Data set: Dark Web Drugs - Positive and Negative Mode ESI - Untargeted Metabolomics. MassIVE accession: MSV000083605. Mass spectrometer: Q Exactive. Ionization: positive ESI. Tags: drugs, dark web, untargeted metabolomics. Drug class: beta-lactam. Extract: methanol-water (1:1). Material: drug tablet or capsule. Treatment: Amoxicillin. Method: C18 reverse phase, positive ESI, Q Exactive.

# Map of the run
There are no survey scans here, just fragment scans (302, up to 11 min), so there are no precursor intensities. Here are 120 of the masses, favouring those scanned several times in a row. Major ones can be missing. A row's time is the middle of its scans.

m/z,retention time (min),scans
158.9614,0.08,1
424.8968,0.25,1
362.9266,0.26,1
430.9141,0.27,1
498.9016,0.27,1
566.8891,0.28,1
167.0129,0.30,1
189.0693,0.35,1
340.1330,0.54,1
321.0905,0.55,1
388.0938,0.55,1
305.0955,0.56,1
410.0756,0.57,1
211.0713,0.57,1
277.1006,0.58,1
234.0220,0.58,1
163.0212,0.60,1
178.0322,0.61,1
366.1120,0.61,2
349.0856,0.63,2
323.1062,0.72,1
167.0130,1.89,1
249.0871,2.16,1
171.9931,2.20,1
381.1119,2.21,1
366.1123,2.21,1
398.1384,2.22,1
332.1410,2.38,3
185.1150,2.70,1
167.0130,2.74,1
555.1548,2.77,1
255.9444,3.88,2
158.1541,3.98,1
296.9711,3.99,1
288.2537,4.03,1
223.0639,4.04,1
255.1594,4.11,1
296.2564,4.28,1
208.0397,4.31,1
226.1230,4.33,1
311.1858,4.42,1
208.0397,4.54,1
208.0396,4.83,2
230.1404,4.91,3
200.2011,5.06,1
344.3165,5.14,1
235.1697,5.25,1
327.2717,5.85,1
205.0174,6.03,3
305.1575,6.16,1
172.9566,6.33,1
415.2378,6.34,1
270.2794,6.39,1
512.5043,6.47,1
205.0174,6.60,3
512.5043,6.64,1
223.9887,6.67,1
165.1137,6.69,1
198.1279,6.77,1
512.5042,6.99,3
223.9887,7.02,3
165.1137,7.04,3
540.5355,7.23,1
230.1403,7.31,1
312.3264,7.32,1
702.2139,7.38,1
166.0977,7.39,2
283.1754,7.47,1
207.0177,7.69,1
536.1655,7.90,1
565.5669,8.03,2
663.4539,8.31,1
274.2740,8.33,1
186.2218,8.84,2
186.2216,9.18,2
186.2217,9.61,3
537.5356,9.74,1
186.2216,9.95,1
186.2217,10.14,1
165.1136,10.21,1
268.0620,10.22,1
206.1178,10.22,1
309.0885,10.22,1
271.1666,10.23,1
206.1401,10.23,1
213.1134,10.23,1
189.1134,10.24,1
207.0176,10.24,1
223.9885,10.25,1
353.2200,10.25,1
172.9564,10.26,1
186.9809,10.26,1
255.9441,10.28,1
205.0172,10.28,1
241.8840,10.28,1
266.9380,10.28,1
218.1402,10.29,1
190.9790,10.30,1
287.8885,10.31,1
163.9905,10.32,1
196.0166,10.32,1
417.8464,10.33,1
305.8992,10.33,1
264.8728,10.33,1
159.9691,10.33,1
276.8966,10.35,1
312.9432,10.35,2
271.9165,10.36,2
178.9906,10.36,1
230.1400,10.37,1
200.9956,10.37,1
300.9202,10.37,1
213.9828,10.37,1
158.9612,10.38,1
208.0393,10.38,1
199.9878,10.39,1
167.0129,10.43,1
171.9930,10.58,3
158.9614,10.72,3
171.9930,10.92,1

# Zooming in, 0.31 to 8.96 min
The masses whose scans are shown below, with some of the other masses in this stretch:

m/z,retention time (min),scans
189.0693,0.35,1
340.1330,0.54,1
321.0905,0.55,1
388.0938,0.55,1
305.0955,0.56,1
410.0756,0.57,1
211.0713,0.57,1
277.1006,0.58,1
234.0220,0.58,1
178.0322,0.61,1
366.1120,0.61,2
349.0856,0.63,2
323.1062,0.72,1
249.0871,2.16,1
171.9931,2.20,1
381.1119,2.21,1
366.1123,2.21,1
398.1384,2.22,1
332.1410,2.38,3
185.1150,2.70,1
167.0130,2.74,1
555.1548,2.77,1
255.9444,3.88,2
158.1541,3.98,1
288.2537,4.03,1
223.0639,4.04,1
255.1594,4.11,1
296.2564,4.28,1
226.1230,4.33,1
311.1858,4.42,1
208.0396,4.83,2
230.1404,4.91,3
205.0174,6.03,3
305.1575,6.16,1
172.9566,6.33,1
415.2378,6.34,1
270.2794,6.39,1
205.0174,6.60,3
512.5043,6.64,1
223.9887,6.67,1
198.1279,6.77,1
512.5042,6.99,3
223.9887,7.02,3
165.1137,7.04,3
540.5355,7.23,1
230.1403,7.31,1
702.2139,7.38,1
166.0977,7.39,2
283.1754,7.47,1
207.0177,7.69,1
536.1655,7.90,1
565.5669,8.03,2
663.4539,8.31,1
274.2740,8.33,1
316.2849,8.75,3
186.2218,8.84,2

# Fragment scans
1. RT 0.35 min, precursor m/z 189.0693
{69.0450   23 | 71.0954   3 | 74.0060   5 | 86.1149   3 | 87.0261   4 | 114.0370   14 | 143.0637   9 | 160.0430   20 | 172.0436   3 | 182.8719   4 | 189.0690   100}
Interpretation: Ion C7H13N2O2S+, likely [M+H]+ of C7H12N2O2S; structure open. Estimated probability 0.90.
Peak assignments:
- m/z 189.0690 C7H13N2O2S+ (precursor)
- m/z 160.0430 C6H10NO2S+
- m/z 143.0637 C6H11N2S+
- m/z 114.0370 C5H8NS+
- m/z 87.0261 C4H7S+
- m/z 74.0060 C2H4NS+
- m/z 69.0450 C3H5N2+

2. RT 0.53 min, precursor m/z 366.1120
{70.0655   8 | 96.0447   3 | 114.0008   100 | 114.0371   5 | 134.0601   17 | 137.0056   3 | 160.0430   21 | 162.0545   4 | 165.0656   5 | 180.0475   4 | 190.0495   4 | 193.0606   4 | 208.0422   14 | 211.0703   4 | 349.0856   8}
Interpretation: Neutral formula C16H19N3O5S ([M+H]+); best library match Amoxicillin, SMILES CC1(C)SC2C(NC(=O)C(N)c3ccc(O)cc3)C(=O)N2C1C(=O)O. Class: Organoheterocyclic compounds > Lactams.
Peak assignments:
- m/z 349.0856 C16H17N2O5S+
- m/z 211.0703 C9H11N2O4+
- m/z 208.0422 C10H10NO2S+
- m/z 193.0606 C9H9N2O3+
- m/z 190.0495 C10H8NO3+
- m/z 180.0475 C9H10NOS+
- m/z 165.0656 C8H9N2O2+
- m/z 162.0545 C9H8NO2+
- m/z 160.0430 C6H10NO2S+
- m/z 137.0056 C7H5OS+
- m/z 134.0601 C8H8NO+
- m/z 114.0008 C4H4NOS+
- m/z 96.0447 C5H6NO+
- m/z 70.0655 C4H8N+

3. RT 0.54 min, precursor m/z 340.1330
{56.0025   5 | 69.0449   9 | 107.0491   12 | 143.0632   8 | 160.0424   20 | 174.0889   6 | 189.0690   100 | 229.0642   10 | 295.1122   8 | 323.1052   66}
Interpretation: Ion formula C15H22N3O4S+; adduct and structure open. Estimated probability 1.00. Class: Carboxylic acids and derivatives.
Peak assignments:
- m/z 323.1052 C15H19N2O4S+
- m/z 229.0642 C9H13N2O3S+
- m/z 189.0690 C7H13N2O2S+
- m/z 160.0424 C6H10NO2S+
- m/z 143.0632 C6H11N2S+
- m/z 107.0491 C7H7O+
- m/z 69.0449 C3H5N2+

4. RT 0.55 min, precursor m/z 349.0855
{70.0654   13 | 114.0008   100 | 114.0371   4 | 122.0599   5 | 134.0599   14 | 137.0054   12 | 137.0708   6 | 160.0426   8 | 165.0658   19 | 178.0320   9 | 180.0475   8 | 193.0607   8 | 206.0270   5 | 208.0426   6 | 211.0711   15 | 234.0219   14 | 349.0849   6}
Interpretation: Comes out with scan 2, and the two masses fit one molecule, C16H19N3O5S, as [M+H]+ there and [M+H-NH3]+ here. So this ion is probably C16H17N2O5S+.
Peak assignments:
- m/z 349.0849 C16H17N2O5S+ (precursor)
- m/z 234.0219 C11H8NO3S+
- m/z 211.0711 C9H11N2O4+
- m/z 208.0426 C10H10NO2S+
- m/z 206.0270 C10H8NO2S+
- m/z 193.0607 C9H9N2O3+
- m/z 180.0475 C9H10NOS+
- m/z 178.0320 C9H8NOS+
- m/z 165.0658 C8H9N2O2+
- m/z 160.0426 C6H10NO2S+
- m/z 137.0708 C7H9N2O+
- m/z 137.0054 C7H5OS+
- m/z 134.0599 C8H8NO+
- m/z 122.0599 C7H8NO+
- m/z 114.0371 C5H8NS+
- m/z 114.0008 C4H4NOS+
- m/z 70.0654 C4H8N+

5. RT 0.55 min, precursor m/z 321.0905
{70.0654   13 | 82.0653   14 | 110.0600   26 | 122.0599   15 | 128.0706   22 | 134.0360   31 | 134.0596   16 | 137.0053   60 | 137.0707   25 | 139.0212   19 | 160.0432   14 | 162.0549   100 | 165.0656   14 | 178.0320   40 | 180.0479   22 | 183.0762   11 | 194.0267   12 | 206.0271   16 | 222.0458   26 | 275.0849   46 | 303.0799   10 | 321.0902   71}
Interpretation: Ion C15H17N2O4S+, likely [M+H]+ of C15H16N2O4S; structure open. Estimated probability 0.96.
Ranked candidates for C15H16N2O4S [M+H]+:
- 21% 6beta-[(p-hydroxybenzylidene)amino]penicillanic acid, CC1(C)SC2C(N=Cc3ccc(O)cc3)C(=O)N2C1C(=O)O
- 9% C=C(C)C(C(=O)O)N1C(=O)C2NC(c3ccc(O)cc3)SC21 (in silico)
- 70% something else
Peak assignments:
- m/z 321.0902 C15H17N2O4S+ (precursor)
- m/z 303.0799 C15H15N2O3S+
- m/z 275.0849 C14H15N2O2S+
- m/z 222.0458 C10H10N2O2S+•
- m/z 206.0271 C10H8NO2S+
- m/z 194.0267 C9H8NO2S+
- m/z 183.0762 C8H11N2O3+
- m/z 180.0479 C9H10NOS+
- m/z 178.0320 C9H8NOS+
- m/z 165.0656 C8H9N2O2+
- m/z 162.0549 C9H8NO2+
- m/z 160.0432 C6H10NO2S+
- m/z 139.0212 C7H7OS+
- m/z 137.0707 C7H9N2O+
- m/z 137.0053 C7H5OS+
- m/z 134.0596 C8H8NO+
- m/z 134.0360 C8H6O2+•
- m/z 128.0706 C6H10NO2+
- m/z 122.0599 C7H8NO+
- m/z 110.0600 C6H8NO+
- m/z 82.0653 C5H8N+
- m/z 70.0654 C4H8N+

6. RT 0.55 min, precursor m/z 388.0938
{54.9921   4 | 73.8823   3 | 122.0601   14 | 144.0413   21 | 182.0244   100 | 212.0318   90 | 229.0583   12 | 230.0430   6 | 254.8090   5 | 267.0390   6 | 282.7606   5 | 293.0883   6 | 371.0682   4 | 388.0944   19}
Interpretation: Appears at about the same time as scan 2, and together they fit one molecule, C16H19N3O5S, as [M+H]+ there and [M+Na]+ here. [M+Na]+ of Amoxicillin (C16H19N3O5S); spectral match. CC1(C)SC2C(NC(=O)C(N)c3ccc(O)cc3)C(=O)N2C1C(=O)O Isomers are not excluded. Belongs to Organoheterocyclic compounds / Lactams.
Peak assignments:
- m/z 388.0944 C16H19N3NaO5S+ (precursor)
- m/z 371.0682 C16H16N2NaO5S+
- m/z 293.0883 C15H14N2NaO3+
- m/z 230.0430 C10H9NNaO4+
- m/z 229.0583 C10H10N2NaO3+
- m/z 212.0318 C10H7NNaO3+
- m/z 144.0413 C7H7NNaO+
- m/z 122.0601 C7H8NO+

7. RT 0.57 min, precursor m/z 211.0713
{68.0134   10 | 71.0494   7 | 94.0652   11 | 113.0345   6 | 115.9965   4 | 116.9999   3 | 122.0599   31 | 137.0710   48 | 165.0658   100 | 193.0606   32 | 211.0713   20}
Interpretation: Ion C9H11N2O4+, likely [M+H]+ of C9H10N2O4; structure open. Estimated probability 0.96.
Peak assignments:
- m/z 211.0713 C9H11N2O4+ (precursor)
- m/z 193.0606 C9H9N2O3+
- m/z 165.0658 C8H9N2O2+
- m/z 137.0710 C7H9N2O+
- m/z 122.0599 C7H8NO+
- m/z 113.0345 C4H5N2O2+
- m/z 94.0652 C6H8N+
- m/z 71.0494 C4H7O+
- m/z 68.0134 C3H2NO+

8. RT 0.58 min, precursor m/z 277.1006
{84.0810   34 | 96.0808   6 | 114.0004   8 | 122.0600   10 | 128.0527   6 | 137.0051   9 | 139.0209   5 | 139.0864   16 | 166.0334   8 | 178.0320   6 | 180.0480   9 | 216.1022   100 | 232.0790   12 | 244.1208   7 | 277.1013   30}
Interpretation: Ion formula C14H17N2O2S+; adduct and structure open. Estimated probability 0.98.
Peak assignments:
- m/z 277.1013 C14H17N2O2S+ (precursor)
- m/z 232.0790 C13H14NOS+
- m/z 216.1022 C13H14NO2+
- m/z 180.0480 C9H10NOS+
- m/z 178.0320 C9H8NOS+
- m/z 139.0864 C7H11N2O+
- m/z 139.0209 C7H7OS+
- m/z 137.0051 C7H5OS+
- m/z 128.0527 C6H10NS+
- m/z 122.0600 C7H8NO+
- m/z 114.0004 C4H4NOS+
- m/z 96.0808 C6H10N+
- m/z 84.0810 C5H10N+

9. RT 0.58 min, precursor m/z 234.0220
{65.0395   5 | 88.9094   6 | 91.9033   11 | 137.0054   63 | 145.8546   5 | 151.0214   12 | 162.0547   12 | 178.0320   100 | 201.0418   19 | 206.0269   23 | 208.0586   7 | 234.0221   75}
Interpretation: Tentative composition C11H8NO3S+. Estimated probability 0.79.
Peak assignments:
- m/z 234.0221 C11H8NO3S+ (precursor)
- m/z 206.0269 C10H8NO2S+
- m/z 201.0418 C11H7NO3+•
- m/z 178.0320 C9H8NOS+
- m/z 162.0547 C9H8NO2+
- m/z 151.0214 C8H7OS+
- m/z 137.0054 C7H5OS+
- m/z 65.0395 C5H5+

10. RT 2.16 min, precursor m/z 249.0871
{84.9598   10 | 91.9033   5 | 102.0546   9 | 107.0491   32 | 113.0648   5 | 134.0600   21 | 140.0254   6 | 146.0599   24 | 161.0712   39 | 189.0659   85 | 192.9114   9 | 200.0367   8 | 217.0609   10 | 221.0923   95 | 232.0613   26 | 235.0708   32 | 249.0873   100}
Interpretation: Ion formula C12H13N2O4+; adduct and structure open. Estimated probability 0.99.
Peak assignments:
- m/z 249.0873 C12H13N2O4+ (precursor)
- m/z 235.0708 C11H11N2O4+
- m/z 232.0613 C12H10NO4+
- m/z 221.0923 C11H13N2O3+
- m/z 217.0609 C11H9N2O3+
- m/z 189.0659 C10H9N2O2+
- m/z 161.0712 C9H9N2O+
- m/z 146.0599 C9H8NO+
- m/z 134.0600 C8H8NO+
- m/z 107.0491 C7H7O+
- m/z 102.0546 C4H8NO2+

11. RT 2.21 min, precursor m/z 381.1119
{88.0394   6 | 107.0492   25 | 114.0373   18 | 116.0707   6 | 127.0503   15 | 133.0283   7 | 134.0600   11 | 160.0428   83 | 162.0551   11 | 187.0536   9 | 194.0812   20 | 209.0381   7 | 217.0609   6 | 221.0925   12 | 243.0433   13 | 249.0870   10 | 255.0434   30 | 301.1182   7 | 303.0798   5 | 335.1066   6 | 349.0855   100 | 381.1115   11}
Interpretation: Ion C17H21N2O6S+, likely [M+H]+ of C17H20N2O6S; structure open. Estimated probability 0.99.
Ranked candidates for C17H20N2O6S [M+H]+:
- 14% COC1(NC(=O)COc2ccccc2)C(=O)N2C(C(=O)O)C(C)(C)SC21
- 86% something else
Peak assignments:
- m/z 381.1115 C17H21N2O6S+ (precursor)
- m/z 349.0855 C16H17N2O5S+
- m/z 335.1066 C16H19N2O4S+
- m/z 303.0798 C15H15N2O3S+
- m/z 301.1182 C16H17N2O4+
- m/z 255.0434 C10H11N2O4S+
- m/z 249.0870 C12H13N2O4+
- m/z 243.0433 C9H11N2O4S+
- m/z 221.0925 C11H13N2O3+
- m/z 217.0609 C11H9N2O3+
- m/z 194.0812 C10H12NO3+
- m/z 162.0551 C9H8NO2+
- m/z 160.0428 C6H10NO2S+
- m/z 134.0600 C8H8NO+
- m/z 133.0283 C8H5O2+
- m/z 127.0503 C5H7N2O2+
- m/z 116.0707 C5H10NO2+
- m/z 114.0373 C5H8NS+
- m/z 107.0492 C7H7O+
- m/z 88.0394 C3H6NO2+

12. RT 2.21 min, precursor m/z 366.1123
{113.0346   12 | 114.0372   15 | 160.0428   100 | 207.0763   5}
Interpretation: Ion C16H20N3O5S+, likely [M+H]+ of C16H19N3O5S; structure open. Estimated probability 0.99. Class: Peptidomimetics.
Ranked candidates for C16H19N3O5S [M+H]+:
- 18% amoxicillin diketopiperazine, CC1(C)SC(C2NC(=O)C(c3ccc(O)cc3)NC2=O)NC1C(=O)O
- 82% something else
Peak assignments:
- m/z 207.0763 C10H11N2O3+
- m/z 160.0428 C6H10NO2S+
- m/z 114.0372 C5H8NS+
- m/z 113.0346 C4H5N2O2+

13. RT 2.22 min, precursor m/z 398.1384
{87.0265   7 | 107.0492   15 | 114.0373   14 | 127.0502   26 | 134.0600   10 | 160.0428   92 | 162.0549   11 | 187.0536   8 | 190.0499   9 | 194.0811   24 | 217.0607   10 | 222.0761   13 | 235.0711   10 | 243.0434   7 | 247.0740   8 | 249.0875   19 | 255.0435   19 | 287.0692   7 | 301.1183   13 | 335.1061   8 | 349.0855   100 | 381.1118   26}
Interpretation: Comes out with scan 11, and together they fit one molecule, C17H20N2O6S, as [M+H]+ there and [M+NH4]+ here. That would make the ion C17H24N3O6S+.
Peak assignments:
- m/z 381.1118 C17H21N2O6S+
- m/z 349.0855 C16H17N2O5S+
- m/z 335.1061 C16H19N2O4S+
- m/z 301.1183 C16H17N2O4+
- m/z 287.0692 C11H15N2O5S+
- m/z 255.0435 C10H11N2O4S+
- m/z 249.0875 C12H13N2O4+
- m/z 247.0740 C9H15N2O4S+
- m/z 243.0434 C9H11N2O4S+
- m/z 235.0711 C11H11N2O4+
- m/z 222.0761 C11H12NO4+
- m/z 217.0607 C11H9N2O3+
- m/z 194.0811 C10H12NO3+
- m/z 190.0499 C10H8NO3+
- m/z 162.0549 C9H8NO2+
- m/z 160.0428 C6H10NO2S+
- m/z 134.0600 C8H8NO+
- m/z 127.0502 C5H7N2O2+
- m/z 114.0373 C5H8NS+
- m/z 107.0492 C7H7O+
- m/z 87.0265 C4H7S+

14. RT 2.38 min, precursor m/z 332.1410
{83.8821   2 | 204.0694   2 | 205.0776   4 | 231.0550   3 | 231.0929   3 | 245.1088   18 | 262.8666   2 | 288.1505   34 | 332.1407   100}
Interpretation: Ion C17H19FN3O3+, likely [M+H]+ of C17H18FN3O3; structure open. Estimated probability 0.98. Class: Quinolines and derivatives.
Peak assignments:
- m/z 332.1407 C17H19FN3O3+ (precursor)
- m/z 288.1505 C16H19FN3O+
- m/z 245.1088 C14H14FN2O+
- m/z 231.0929 C13H12FN2O+
- m/z 205.0776 C11H10FN2O+

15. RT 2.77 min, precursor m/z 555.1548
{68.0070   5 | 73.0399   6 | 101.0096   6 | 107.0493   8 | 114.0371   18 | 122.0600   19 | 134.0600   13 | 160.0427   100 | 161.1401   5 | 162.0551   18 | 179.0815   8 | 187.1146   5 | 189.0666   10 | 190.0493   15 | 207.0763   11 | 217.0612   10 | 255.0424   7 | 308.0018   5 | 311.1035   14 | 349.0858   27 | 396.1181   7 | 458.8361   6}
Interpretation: Ion C26H27N4O8S+, likely [M+H]+ of C26H26N4O8S; structure open. Estimated probability 0.97.
Peak assignments:
- m/z 396.1181 C20H18N3O6+
- m/z 217.0612 C11H9N2O3+
- m/z 207.0763 C10H11N2O3+
- m/z 190.0493 C10H8NO3+
- m/z 189.0666 C10H9N2O2+
- m/z 187.1146 C10H19OS+
- m/z 179.0815 C9H11N2O2+
- m/z 162.0551 C9H8NO2+
- m/z 161.1401 C6H17N4O+
- m/z 160.0427 C6H10NO2S+
- m/z 134.0600 C8H8NO+
- m/z 122.0600 C7H8NO+
- m/z 114.0371 C5H8NS+
- m/z 107.0493 C7H7O+
- m/z 73.0399 C2H5N2O+

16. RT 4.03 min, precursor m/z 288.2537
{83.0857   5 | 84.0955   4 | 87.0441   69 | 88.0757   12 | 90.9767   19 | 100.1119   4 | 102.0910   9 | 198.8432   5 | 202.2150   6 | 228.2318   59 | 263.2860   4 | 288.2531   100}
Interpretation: Ion C16H34NO3+, likely [M+H]+ of C16H33NO3; structure open. Estimated probability 0.94.
Ranked candidates for C16H33NO3 [M+H]+:
- 20% CCCCCCCCCCN(CCO)CCOC(C)=O (in silico)
- 80% something else
Peak assignments:
- m/z 288.2531 C16H34NO3+ (precursor)
- m/z 228.2318 C14H30NO+
- m/z 102.0910 C5H12NO+
- m/z 100.1119 C6H14N+
- m/z 88.0757 C4H10NO+
- m/z 87.0441 C4H7O2+
- m/z 83.0857 C6H11+

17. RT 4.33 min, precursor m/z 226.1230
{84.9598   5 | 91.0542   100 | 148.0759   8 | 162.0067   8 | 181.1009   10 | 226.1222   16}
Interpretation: Ion formula C15H16NO+; adduct and structure open. Estimated probability 1.00.
Peak assignments:
- m/z 226.1222 C15H16NO+ (precursor)
- m/z 181.1009 C14H13+
- m/z 148.0759 C9H10NO+
- m/z 91.0542 C7H7+

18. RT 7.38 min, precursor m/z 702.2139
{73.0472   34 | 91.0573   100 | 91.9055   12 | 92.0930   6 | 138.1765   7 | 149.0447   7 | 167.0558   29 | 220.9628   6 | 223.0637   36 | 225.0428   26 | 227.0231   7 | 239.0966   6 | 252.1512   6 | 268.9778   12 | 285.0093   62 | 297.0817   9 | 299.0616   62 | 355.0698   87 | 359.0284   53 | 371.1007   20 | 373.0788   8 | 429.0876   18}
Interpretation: Likely siloxane background ion. Estimated probability 0.95.

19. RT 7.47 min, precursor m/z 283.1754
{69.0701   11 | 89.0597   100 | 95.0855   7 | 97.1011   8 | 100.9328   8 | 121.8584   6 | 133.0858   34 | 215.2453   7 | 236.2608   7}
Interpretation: Tentatively Hexaethylene glycol, OCCOCCOCCOCCOCCOCCO (C12H26O7, [M+H]+). Estimated probability 0.64.
Ranked candidates for C12H26O7 [M+H]+:
- 64% Hexaethylene glycol, OCCOCCOCCOCCOCCOCCO
- 36% something else
Peak assignments:
- m/z 133.0858 C6H13O3+
- m/z 97.1011 C7H13+
- m/z 95.0855 C7H11+
- m/z 89.0597 C4H9O2+
- m/z 69.0701 C5H9+

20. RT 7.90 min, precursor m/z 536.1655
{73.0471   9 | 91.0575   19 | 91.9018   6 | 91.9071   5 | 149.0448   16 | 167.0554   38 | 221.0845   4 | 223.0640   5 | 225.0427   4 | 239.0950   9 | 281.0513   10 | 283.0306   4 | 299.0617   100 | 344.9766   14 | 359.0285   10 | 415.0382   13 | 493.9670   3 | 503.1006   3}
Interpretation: Likely siloxane background ion. Estimated probability 0.95.

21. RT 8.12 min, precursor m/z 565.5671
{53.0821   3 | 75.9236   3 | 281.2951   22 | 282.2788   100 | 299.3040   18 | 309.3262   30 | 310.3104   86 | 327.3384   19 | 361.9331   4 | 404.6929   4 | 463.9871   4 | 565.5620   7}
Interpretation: [M+H]+ of C36H72N2O2; probably N-[2-(hexadecanoylamino)ethyl]octadecanamide, CCCCCCCCCCCCCCCCCC(=O)NCCNC(=O)CCCCCCCCCCCCCCC or a near isomer. Estimated probability 0.73.
Peak assignments:
- m/z 565.5620 C36H73N2O2+ (precursor)
- m/z 310.3104 C20H40NO+
- m/z 309.3262 C20H41N2+
- m/z 282.2788 C18H36NO+
- m/z 281.2951 C18H37N2+

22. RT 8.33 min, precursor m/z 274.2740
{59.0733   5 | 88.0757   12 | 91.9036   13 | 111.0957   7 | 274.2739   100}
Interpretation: Tentative composition C16H36NO2+.

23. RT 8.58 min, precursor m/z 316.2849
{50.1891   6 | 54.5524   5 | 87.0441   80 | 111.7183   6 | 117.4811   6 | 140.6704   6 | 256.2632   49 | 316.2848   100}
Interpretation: Ion C18H38NO3+, likely [M+H]+ of C18H37NO3; structure open. Estimated probability 0.87.
Peak assignments:
- m/z 316.2848 C18H38NO3+ (precursor)
- m/z 256.2632 C16H34NO+
- m/z 87.0441 C4H7O2+

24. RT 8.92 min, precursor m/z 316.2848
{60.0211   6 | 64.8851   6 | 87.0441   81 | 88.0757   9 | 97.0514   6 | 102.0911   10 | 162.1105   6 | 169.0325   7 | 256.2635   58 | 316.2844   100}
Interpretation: [M+H]+ of C18H37NO3; a weak lead is 2-[dodecyl(2-hydroxyethyl)amino]ethyl acetate, CCCCCCCCCCCCN(CCO)CCOC(C)=O or something close to it. Estimated probability 0.51.
Ranked candidates for C18H37NO3 [M+H]+:
- 35% 2-[dodecyl(2-hydroxyethyl)amino]ethyl acetate, CCCCCCCCCCCCN(CCO)CCOC(C)=O
- 65% something else
Peak assignments:
- m/z 316.2844 C18H38NO3+ (precursor)
- m/z 256.2635 C16H34NO+
- m/z 102.0911 C5H12NO+
- m/z 88.0757 C4H10NO+
- m/z 87.0441 C4H7O2+

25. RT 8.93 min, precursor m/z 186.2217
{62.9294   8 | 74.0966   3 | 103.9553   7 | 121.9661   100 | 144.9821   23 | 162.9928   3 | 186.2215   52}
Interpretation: Tentative composition C12H28N+. Some main peaks are unassigned, so the spectrum may be mixed.

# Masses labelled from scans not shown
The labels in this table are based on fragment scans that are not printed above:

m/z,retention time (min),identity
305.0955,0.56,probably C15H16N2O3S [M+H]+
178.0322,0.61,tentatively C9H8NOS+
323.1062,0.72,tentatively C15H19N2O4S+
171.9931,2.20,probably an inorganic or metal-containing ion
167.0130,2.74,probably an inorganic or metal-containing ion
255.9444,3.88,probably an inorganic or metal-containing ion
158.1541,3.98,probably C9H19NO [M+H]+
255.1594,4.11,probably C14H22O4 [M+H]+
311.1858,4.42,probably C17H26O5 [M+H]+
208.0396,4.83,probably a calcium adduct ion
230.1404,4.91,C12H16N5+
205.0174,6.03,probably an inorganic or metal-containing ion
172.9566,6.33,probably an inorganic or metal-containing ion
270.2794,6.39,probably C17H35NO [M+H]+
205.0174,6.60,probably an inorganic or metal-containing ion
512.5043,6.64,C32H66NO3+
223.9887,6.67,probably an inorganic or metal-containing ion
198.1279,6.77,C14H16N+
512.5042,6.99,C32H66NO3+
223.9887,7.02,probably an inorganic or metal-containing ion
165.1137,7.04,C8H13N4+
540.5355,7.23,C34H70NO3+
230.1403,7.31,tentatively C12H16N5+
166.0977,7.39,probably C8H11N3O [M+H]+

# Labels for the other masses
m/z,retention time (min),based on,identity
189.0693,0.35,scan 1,probably C7H12N2O2S [M+H]+
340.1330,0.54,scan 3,C15H22N3O4S+
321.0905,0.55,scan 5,probably C15H16N2O4S [M+H]+
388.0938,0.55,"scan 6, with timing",probably [M+Na]+ of the molecule that gives 366.1120 (putatively Amoxicillin)
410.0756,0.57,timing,probably [M+2Na-H]+ of the molecule that gives 366.1120 (putatively Amoxicillin)
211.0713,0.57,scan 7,probably C9H10N2O4 [M+H]+
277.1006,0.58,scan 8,C14H17N2O2S+
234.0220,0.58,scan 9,tentatively C11H8NO3S+
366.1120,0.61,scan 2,"putatively Amoxicillin, C16H19N3O5S [M+H]+"
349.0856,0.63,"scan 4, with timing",probably [M+H-NH3]+ of the molecule that gives 366.1120 (putatively Amoxicillin)
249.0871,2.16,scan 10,C12H13N2O4+
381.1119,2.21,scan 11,probably C17H20N2O6S [M+H]+
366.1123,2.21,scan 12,probably C16H19N3O5S [M+H]+
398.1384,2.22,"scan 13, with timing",probably [M+NH4]+ of the molecule that gives 381.1119 (C17H20N2O6S)
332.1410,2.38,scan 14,probably C17H18FN3O3 [M+H]+
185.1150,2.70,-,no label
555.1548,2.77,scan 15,probably C26H26N4O8S [M+H]+
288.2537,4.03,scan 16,probably C16H33NO3 [M+H]+
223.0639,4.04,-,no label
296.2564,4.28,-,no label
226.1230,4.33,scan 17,C15H16NO+
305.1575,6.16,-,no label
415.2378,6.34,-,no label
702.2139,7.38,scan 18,probably a siloxane background ion
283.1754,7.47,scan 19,"tentatively Hexaethylene glycol, C12H26O7 [M+H]+, usually a lab contaminant"
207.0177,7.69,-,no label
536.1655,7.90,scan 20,probably a siloxane background ion
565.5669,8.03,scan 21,"likely N-[2-(hexadecanoylamino)ethyl]octadecanamide or an isomer, C36H72N2O2 [M+H]+, usually a lab contaminant"
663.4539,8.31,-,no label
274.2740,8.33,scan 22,tentatively C16H36NO2+
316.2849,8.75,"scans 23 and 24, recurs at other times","tentatively 2-[dodecyl(2-hydroxyethyl)amino]ethyl acetate or an isomer, C18H37NO3 [M+H]+, usually a lab contaminant (perhaps background, or a peak's tail)"
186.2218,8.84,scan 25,tentatively C12H28N+ (the spectrum may be mixed)

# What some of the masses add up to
- At 0.61 min, 4 masses probably come from one molecule, putatively Amoxicillin (C16H19N3O5S): 366.1120 [M+H]+, 388.0938 [M+Na]+, 410.0756 [M+2Na-H]+ and 349.0856 [M+H-NH3]+.
- At 2.21 min, 2 masses probably come from one molecule, C17H20N2O6S: 381.1119 [M+H]+ and 398.1384 [M+NH4]+.